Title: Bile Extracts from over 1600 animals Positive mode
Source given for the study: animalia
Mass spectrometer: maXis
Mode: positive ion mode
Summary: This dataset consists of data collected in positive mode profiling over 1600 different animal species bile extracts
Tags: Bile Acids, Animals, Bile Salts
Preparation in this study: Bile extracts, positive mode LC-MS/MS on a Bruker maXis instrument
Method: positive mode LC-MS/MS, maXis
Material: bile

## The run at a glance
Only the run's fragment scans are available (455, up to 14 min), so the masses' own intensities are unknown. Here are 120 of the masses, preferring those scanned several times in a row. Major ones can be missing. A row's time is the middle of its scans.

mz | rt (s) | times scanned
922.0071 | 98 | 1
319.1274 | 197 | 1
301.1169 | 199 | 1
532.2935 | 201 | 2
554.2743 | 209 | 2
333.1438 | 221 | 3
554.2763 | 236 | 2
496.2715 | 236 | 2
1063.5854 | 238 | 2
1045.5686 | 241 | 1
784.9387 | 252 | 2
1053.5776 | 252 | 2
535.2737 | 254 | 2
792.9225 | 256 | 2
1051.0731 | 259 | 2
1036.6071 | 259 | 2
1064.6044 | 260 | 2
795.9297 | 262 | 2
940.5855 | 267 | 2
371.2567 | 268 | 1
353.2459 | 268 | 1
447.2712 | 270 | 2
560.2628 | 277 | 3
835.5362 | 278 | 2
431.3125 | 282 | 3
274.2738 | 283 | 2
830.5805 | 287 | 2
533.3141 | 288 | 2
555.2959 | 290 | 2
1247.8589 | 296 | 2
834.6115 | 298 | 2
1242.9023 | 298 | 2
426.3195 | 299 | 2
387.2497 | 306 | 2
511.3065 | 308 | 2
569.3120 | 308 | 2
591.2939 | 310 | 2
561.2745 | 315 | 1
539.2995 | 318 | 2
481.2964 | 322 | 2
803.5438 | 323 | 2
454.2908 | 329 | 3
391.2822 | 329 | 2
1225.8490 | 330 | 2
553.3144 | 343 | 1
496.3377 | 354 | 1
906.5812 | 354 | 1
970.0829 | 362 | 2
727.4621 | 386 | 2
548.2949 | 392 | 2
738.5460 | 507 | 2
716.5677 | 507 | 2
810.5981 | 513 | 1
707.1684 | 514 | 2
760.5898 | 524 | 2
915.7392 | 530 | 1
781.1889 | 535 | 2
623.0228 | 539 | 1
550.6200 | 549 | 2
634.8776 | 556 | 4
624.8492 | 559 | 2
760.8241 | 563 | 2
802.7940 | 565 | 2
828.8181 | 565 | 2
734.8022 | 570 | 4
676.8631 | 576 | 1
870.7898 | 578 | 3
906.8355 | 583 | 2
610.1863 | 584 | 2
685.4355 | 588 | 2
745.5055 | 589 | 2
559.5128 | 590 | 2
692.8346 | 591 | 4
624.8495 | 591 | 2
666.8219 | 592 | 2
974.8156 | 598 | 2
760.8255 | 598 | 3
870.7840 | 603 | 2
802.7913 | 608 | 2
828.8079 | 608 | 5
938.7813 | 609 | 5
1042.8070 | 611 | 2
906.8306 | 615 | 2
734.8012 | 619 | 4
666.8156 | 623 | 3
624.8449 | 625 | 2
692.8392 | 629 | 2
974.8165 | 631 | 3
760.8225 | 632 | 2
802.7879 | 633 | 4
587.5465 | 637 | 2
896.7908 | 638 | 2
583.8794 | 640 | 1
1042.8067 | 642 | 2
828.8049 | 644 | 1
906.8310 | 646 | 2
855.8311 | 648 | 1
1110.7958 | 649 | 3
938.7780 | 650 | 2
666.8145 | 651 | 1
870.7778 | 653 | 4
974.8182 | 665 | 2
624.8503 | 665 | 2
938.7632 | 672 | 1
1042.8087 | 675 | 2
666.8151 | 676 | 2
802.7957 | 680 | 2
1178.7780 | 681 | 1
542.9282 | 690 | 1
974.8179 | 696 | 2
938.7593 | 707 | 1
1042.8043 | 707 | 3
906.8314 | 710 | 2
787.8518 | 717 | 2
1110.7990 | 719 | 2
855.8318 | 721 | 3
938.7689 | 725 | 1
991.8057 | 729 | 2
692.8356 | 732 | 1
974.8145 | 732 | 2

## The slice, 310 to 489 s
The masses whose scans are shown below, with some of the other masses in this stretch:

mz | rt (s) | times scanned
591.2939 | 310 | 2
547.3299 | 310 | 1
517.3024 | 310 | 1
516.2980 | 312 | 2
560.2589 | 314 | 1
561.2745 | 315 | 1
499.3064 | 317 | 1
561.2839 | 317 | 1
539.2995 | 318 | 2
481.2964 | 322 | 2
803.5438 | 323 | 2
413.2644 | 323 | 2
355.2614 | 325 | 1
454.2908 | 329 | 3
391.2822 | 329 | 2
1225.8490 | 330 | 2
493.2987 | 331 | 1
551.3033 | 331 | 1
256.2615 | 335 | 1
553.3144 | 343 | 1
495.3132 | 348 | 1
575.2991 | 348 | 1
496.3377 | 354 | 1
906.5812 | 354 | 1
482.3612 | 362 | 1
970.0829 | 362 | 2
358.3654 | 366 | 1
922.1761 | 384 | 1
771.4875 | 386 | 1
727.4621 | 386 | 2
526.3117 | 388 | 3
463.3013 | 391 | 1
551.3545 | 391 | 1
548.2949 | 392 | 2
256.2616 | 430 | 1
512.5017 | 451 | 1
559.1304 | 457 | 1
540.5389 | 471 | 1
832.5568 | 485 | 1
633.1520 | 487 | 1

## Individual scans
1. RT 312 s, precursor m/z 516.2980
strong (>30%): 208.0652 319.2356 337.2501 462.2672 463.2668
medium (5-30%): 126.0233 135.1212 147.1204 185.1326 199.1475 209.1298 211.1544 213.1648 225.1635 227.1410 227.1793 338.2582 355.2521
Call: Formula C26H45NO7S, ion [M+H]+. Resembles Taurocholic acid (C(CS(=O)(=O)O)NC(=O)CCC(C)C1CCC2C3C(O)CC4CC(O)CCC4(C)C3CC(O)C12C) but not peak for peak; possibly an isomer.
Fragment ions:
  m/z 463.2668 C23H43O7S+
  m/z 462.2672 C26H40NO4S+
  m/z 337.2501 C24H33O+
  m/z 227.1793 C17H23+
  m/z 227.1410 C16H19O+
  m/z 225.1635 C17H21+
  m/z 208.0652 C7H14NO4S+
  m/z 199.1475 C15H19+
  m/z 185.1326 C14H17+
  m/z 147.1204 C8H19S+
  m/z 126.0233 C2H8NO3S+

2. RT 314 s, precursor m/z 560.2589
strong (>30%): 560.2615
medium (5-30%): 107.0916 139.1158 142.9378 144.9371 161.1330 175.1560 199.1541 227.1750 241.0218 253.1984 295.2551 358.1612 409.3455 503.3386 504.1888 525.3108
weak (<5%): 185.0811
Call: Appears at about the same time as scan 1, and the two masses fit one molecule, C26H45NO7S, as [M+H]+ there and [M+2Na-H]+ here. Without that clue: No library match. No formula scored well. Small ions: 161.1330 C12H17+.

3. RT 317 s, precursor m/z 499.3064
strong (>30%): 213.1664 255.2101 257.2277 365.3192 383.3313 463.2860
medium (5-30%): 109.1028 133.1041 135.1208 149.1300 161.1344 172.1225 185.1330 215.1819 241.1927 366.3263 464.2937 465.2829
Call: Best ion formula, uncertain: C27H47O6S+. Likely class: Steroids and steroid derivatives.
Fragment ions:
  m/z 463.2860 C27H43O4S+
  m/z 383.3313 C24H47OS+
  m/z 365.3192 C24H45S+
  m/z 255.2101 C19H27+
  m/z 241.1927 C18H25+
  m/z 215.1819 C13H27S+
  m/z 213.1664 C13H25S+
  m/z 185.1330 C14H17+
  m/z 161.1344 C9H21S+
  m/z 133.1041 C7H17S+

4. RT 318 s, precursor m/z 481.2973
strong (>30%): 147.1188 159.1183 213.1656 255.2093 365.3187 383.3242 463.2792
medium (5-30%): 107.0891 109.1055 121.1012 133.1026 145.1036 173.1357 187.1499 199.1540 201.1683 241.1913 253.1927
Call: Ion C27H45O5S+, likely [M+H-2H2O]+ of C27H48O7S; structure open. Likely class: Steroids and steroid derivatives. A better scan would help confirm this.
Fragment ions:
  m/z 255.2093 C19H27+
  m/z 253.1927 C19H25+
  m/z 201.1683 C12H25S+
  m/z 187.1499 C11H23S+
  m/z 173.1357 C10H21S+
  m/z 147.1188 C8H19S+
  m/z 145.1036 C8H17S+
  m/z 133.1026 C10H13+
  m/z 121.1012 C9H13+

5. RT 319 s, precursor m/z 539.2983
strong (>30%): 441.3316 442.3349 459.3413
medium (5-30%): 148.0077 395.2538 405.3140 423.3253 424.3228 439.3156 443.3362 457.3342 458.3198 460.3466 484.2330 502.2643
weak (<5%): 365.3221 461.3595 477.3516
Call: Ion C27H48NaO7S+, likely [M+Na]+ of C27H48O7S; structure open. Likely class: Steroids and steroid derivatives.
Fragment ions:
  m/z 459.3413 C27H48NaO4+
  m/z 441.3316 C27H46NaO3+

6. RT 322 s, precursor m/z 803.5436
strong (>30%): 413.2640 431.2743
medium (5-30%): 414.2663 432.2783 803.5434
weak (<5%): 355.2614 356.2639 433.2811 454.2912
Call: Best ion formula, uncertain: C48H76NaO8+. Likely class: Steroids and steroid derivatives.

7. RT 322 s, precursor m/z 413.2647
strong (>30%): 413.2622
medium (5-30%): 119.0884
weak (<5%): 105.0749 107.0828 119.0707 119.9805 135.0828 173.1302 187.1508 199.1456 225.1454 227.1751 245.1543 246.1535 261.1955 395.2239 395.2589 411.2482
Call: Best ion formula, uncertain: C24H38NaO4+. A better scan would help confirm this.

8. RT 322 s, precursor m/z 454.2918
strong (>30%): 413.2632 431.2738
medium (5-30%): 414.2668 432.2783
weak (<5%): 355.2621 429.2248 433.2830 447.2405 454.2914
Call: Best ion formula, uncertain: C26H41NNaO4+. Another ion of the same compound would help confirm this. Some main peaks are unassigned, so the spectrum may be mixed.

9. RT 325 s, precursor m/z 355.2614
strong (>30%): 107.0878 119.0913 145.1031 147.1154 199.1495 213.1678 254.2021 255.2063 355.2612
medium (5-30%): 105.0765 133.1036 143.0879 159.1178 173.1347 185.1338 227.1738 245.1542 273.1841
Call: Best ion formula, uncertain: C24H35O2+. Some main peaks are unassigned, so the spectrum may be mixed.

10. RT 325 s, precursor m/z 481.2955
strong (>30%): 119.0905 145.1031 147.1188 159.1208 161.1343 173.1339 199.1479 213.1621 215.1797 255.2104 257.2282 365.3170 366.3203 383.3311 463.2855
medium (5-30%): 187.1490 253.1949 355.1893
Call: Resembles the [M+H-H2O]+ spectrum of CARP toxin (CC(CCCC(CO)COS(=O)(=O)O)C1CCC2C3C(O)CC4CC(O)CCC4(C)C3CC(O)C12C, m/z 515.3037); the precursor differs by -H2O2. That gives C27H45O5S+. Treat the relationship as a lead only.
Fragment ions:
  m/z 383.3311 C27H43O+
  m/z 255.2104 C19H27+
  m/z 253.1949 C19H25+
  m/z 215.1797 C16H23+
  m/z 213.1621 C16H21+
  m/z 199.1479 C15H19+
  m/z 187.1490 C14H19+
  m/z 161.1343 C9H21S+
  m/z 159.1208 C9H19S+
  m/z 147.1188 C8H19S+
  m/z 145.1031 C8H17S+

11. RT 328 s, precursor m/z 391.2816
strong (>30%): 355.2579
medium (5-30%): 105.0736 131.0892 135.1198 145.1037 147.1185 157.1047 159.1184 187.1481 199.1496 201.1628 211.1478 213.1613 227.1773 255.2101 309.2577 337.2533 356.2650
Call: Ion formula C24H39O4+; adduct and structure open. A better scan would help confirm this.

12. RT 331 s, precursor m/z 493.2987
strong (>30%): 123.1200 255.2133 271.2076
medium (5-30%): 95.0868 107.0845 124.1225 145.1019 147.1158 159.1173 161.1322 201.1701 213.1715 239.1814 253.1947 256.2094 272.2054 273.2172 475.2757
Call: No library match. No formula scored well. Small ions: 159.1173 C12H15+, 95.0868 C7H11+.

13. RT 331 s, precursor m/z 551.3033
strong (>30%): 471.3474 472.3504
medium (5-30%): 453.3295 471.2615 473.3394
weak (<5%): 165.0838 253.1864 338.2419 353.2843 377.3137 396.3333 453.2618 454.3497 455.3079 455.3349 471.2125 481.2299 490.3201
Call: Ion C28H48NaO7S+, likely [M+Na]+ of C28H48O7S; structure open. Likely class: Steroids and steroid derivatives.
Fragment ions:
  m/z 471.3474 C28H48NaO4+
  m/z 453.3295 C28H46NaO3+

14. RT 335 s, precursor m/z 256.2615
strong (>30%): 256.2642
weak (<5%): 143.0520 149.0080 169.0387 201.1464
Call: Best ion formula, uncertain: C16H34NO+. May be an in-source fragment.

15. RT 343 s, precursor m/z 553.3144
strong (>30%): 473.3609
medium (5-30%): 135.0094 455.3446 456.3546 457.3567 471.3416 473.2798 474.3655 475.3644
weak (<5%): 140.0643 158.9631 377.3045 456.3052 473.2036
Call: Ion C28H50NaO7S+, likely [M+Na]+ of C28H50O7S; structure open. Likely class: Steroids and steroid derivatives.
Fragment ions:
  m/z 473.3609 C28H50NaO4+
  m/z 471.3416 C28H48NaO4+
  m/z 455.3446 C28H48NaO3+
  m/z 135.0094 C4H7O3S+

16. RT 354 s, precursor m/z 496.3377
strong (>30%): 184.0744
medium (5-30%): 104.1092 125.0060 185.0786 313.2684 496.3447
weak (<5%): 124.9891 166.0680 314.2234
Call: Ion formula C24H51NO7P+; adduct and structure open. Likely class: Glycerophospholipids.

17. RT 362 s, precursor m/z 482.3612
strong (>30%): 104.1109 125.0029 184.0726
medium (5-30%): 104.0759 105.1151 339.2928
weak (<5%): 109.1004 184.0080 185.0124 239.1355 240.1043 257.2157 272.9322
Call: Probably LPC O-16:0, C24H52NO6P, as [M+H]+.
Fragment ions:
  m/z 184.0726 C5H15NO4P+
  m/z 109.1004 C8H13+

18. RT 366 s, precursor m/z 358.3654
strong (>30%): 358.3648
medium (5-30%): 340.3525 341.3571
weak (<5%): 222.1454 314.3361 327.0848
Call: Ion formula C22H48NO2+; adduct and structure open. A better scan would help confirm this.

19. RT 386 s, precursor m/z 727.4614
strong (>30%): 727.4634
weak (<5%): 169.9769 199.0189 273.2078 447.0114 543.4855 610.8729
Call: Best ion formula, uncertain: C37H68NaO12+. Another ion of the same compound would help confirm this.

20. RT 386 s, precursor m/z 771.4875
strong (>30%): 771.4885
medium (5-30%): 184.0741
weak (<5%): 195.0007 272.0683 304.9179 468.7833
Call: A weak lead: PS 34:5, C40H68NO10P, [M+NH4]+.

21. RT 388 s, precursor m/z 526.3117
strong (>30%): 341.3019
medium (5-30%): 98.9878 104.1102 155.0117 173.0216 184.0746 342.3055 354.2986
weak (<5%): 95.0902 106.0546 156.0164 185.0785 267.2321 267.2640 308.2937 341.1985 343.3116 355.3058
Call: A weak lead: LPS 18:0, C24H48NO9P, [M+H]+.
Fragment ions:
  m/z 354.2986 C21H40NO3+
  m/z 341.3019 C21H41O3+

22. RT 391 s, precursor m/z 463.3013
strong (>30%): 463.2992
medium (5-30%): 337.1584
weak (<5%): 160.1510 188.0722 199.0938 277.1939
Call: Ion C25H44NaO6+, likely [M+Na]+ of C25H44O6; structure open. Another ion of the same compound would help confirm this.
Fragment ions:
  m/z 463.2992 precursor
  m/z 337.1584 C16H26NaO6+
  m/z 199.0938 C8H16NaO4+

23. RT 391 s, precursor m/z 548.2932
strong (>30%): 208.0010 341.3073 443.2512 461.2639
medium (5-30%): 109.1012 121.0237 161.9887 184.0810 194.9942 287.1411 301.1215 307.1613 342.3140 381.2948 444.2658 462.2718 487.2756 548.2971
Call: Appears at about the same time as scan 21, and together they fit one molecule, C24H48NO9P, as [M+H]+ there and [M+Na]+ here. A weak lead: LPS 18:0, C24H48NO9P, [M+Na]+.
Fragment ions:
  m/z 548.2971 precursor
  m/z 487.2756 C23H45NaO7P+
  m/z 342.3140 C22H41NNa+
  m/z 341.3073 C21H41O3+
  m/z 184.0810 C5H14NO6+
  m/z 109.1012 C8H13+

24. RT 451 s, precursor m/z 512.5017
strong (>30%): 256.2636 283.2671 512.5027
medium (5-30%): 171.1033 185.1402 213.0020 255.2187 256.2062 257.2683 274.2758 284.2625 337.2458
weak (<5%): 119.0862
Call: Ion formula C32H66NO3+; adduct and structure open. Likely class: Fatty Acyls.
Fragment ions:
  m/z 512.5027 precursor
  m/z 274.2758 C16H36NO2+
  m/z 256.2636 C16H34NO+
  m/z 119.0862 C9H11+

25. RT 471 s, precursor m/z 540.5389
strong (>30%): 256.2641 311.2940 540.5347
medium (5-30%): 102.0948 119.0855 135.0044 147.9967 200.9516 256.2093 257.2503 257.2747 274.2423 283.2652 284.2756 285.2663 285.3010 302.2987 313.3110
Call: Best ion formula, uncertain: C34H70NO3+. A better scan would help confirm this.
Fragment ions:
  m/z 540.5347 precursor
  m/z 313.3110 C20H41O2+
  m/z 311.2940 C20H39O2+
  m/z 283.2652 C18H35O2+
  m/z 256.2641 C16H34NO+
  m/z 119.0855 C9H11+

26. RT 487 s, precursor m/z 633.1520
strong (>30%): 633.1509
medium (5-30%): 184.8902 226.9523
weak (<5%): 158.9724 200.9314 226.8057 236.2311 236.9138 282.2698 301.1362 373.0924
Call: Reads as siloxane background ion. A better scan would help confirm this.

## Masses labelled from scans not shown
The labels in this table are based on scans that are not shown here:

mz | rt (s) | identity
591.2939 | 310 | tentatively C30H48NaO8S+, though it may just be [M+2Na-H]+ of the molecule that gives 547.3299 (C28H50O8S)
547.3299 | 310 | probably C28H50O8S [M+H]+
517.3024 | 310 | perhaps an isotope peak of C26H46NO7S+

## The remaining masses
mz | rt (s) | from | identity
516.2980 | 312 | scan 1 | tentatively Taurocholic acid or an isomer, C26H45NO7S [M+H]+
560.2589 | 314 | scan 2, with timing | probably [M+2Na-H]+ of the molecule that gives 516.2980 (tentatively Taurocholic acid or an isomer)
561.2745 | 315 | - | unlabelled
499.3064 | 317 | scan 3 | tentatively C27H47O6S+
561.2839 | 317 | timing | probably [M+2Na-H]+ of the molecule that gives 539.2995 (C27H48O7S)
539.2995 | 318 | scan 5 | probably C27H48O7S [M+Na]+
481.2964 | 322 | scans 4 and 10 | probably C27H48O7S [M+H-2H2O]+
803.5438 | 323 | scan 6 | tentatively C48H76NaO8+
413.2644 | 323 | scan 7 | tentatively C24H38NaO4+
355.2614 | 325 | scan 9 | tentatively C24H35O2+ (the spectrum may be mixed)
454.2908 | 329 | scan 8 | tentatively C26H41NNaO4+ (the spectrum may be mixed)
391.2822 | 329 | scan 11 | probably C24H39O4+
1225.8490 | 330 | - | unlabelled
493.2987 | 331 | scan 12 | unlabelled
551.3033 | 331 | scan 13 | probably C28H48O7S [M+Na]+
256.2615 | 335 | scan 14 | tentatively C16H34NO+
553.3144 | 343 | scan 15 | probably C28H50O7S [M+Na]+
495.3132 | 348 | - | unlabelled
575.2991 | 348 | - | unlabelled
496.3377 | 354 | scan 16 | C24H51NO7P+
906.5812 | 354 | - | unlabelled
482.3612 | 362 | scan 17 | likely LPC O-16:0, C24H52NO6P [M+H]+
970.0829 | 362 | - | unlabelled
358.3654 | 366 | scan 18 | probably C22H48NO2+
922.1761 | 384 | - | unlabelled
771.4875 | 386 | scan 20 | tentatively PS 34:5, C40H68NO10P [M+NH4]+
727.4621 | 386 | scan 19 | tentatively C37H68NaO12+
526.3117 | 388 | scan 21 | tentatively LPS 18:0, C24H48NO9P [M+H]+
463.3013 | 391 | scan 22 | probably C25H44O6 [M+Na]+
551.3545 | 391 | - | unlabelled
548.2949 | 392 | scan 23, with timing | probably [M+Na]+ of the molecule that gives 526.3117 (tentatively LPS 18:0)
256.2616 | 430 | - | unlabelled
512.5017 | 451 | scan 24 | C32H66NO3+
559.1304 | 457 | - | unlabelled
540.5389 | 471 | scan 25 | tentatively C34H70NO3+
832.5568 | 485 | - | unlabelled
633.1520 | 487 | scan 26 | probably a siloxane background ion

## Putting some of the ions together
- At 312 s, 2 masses probably come from one molecule, tentatively Taurocholic acid or an isomer (C26H45NO7S): 516.2980 [M+H]+ and 560.2589 [M+2Na-H]+.
- At 318 s, 2 masses probably come from one molecule, C27H48O7S: 539.2995 [M+Na]+ and 561.2839 [M+2Na-H]+.
- At 388 s, 2 masses probably come from one molecule, tentatively LPS 18:0 (C24H48NO9P): 526.3117 [M+H]+ and 548.2949 [M+Na]+.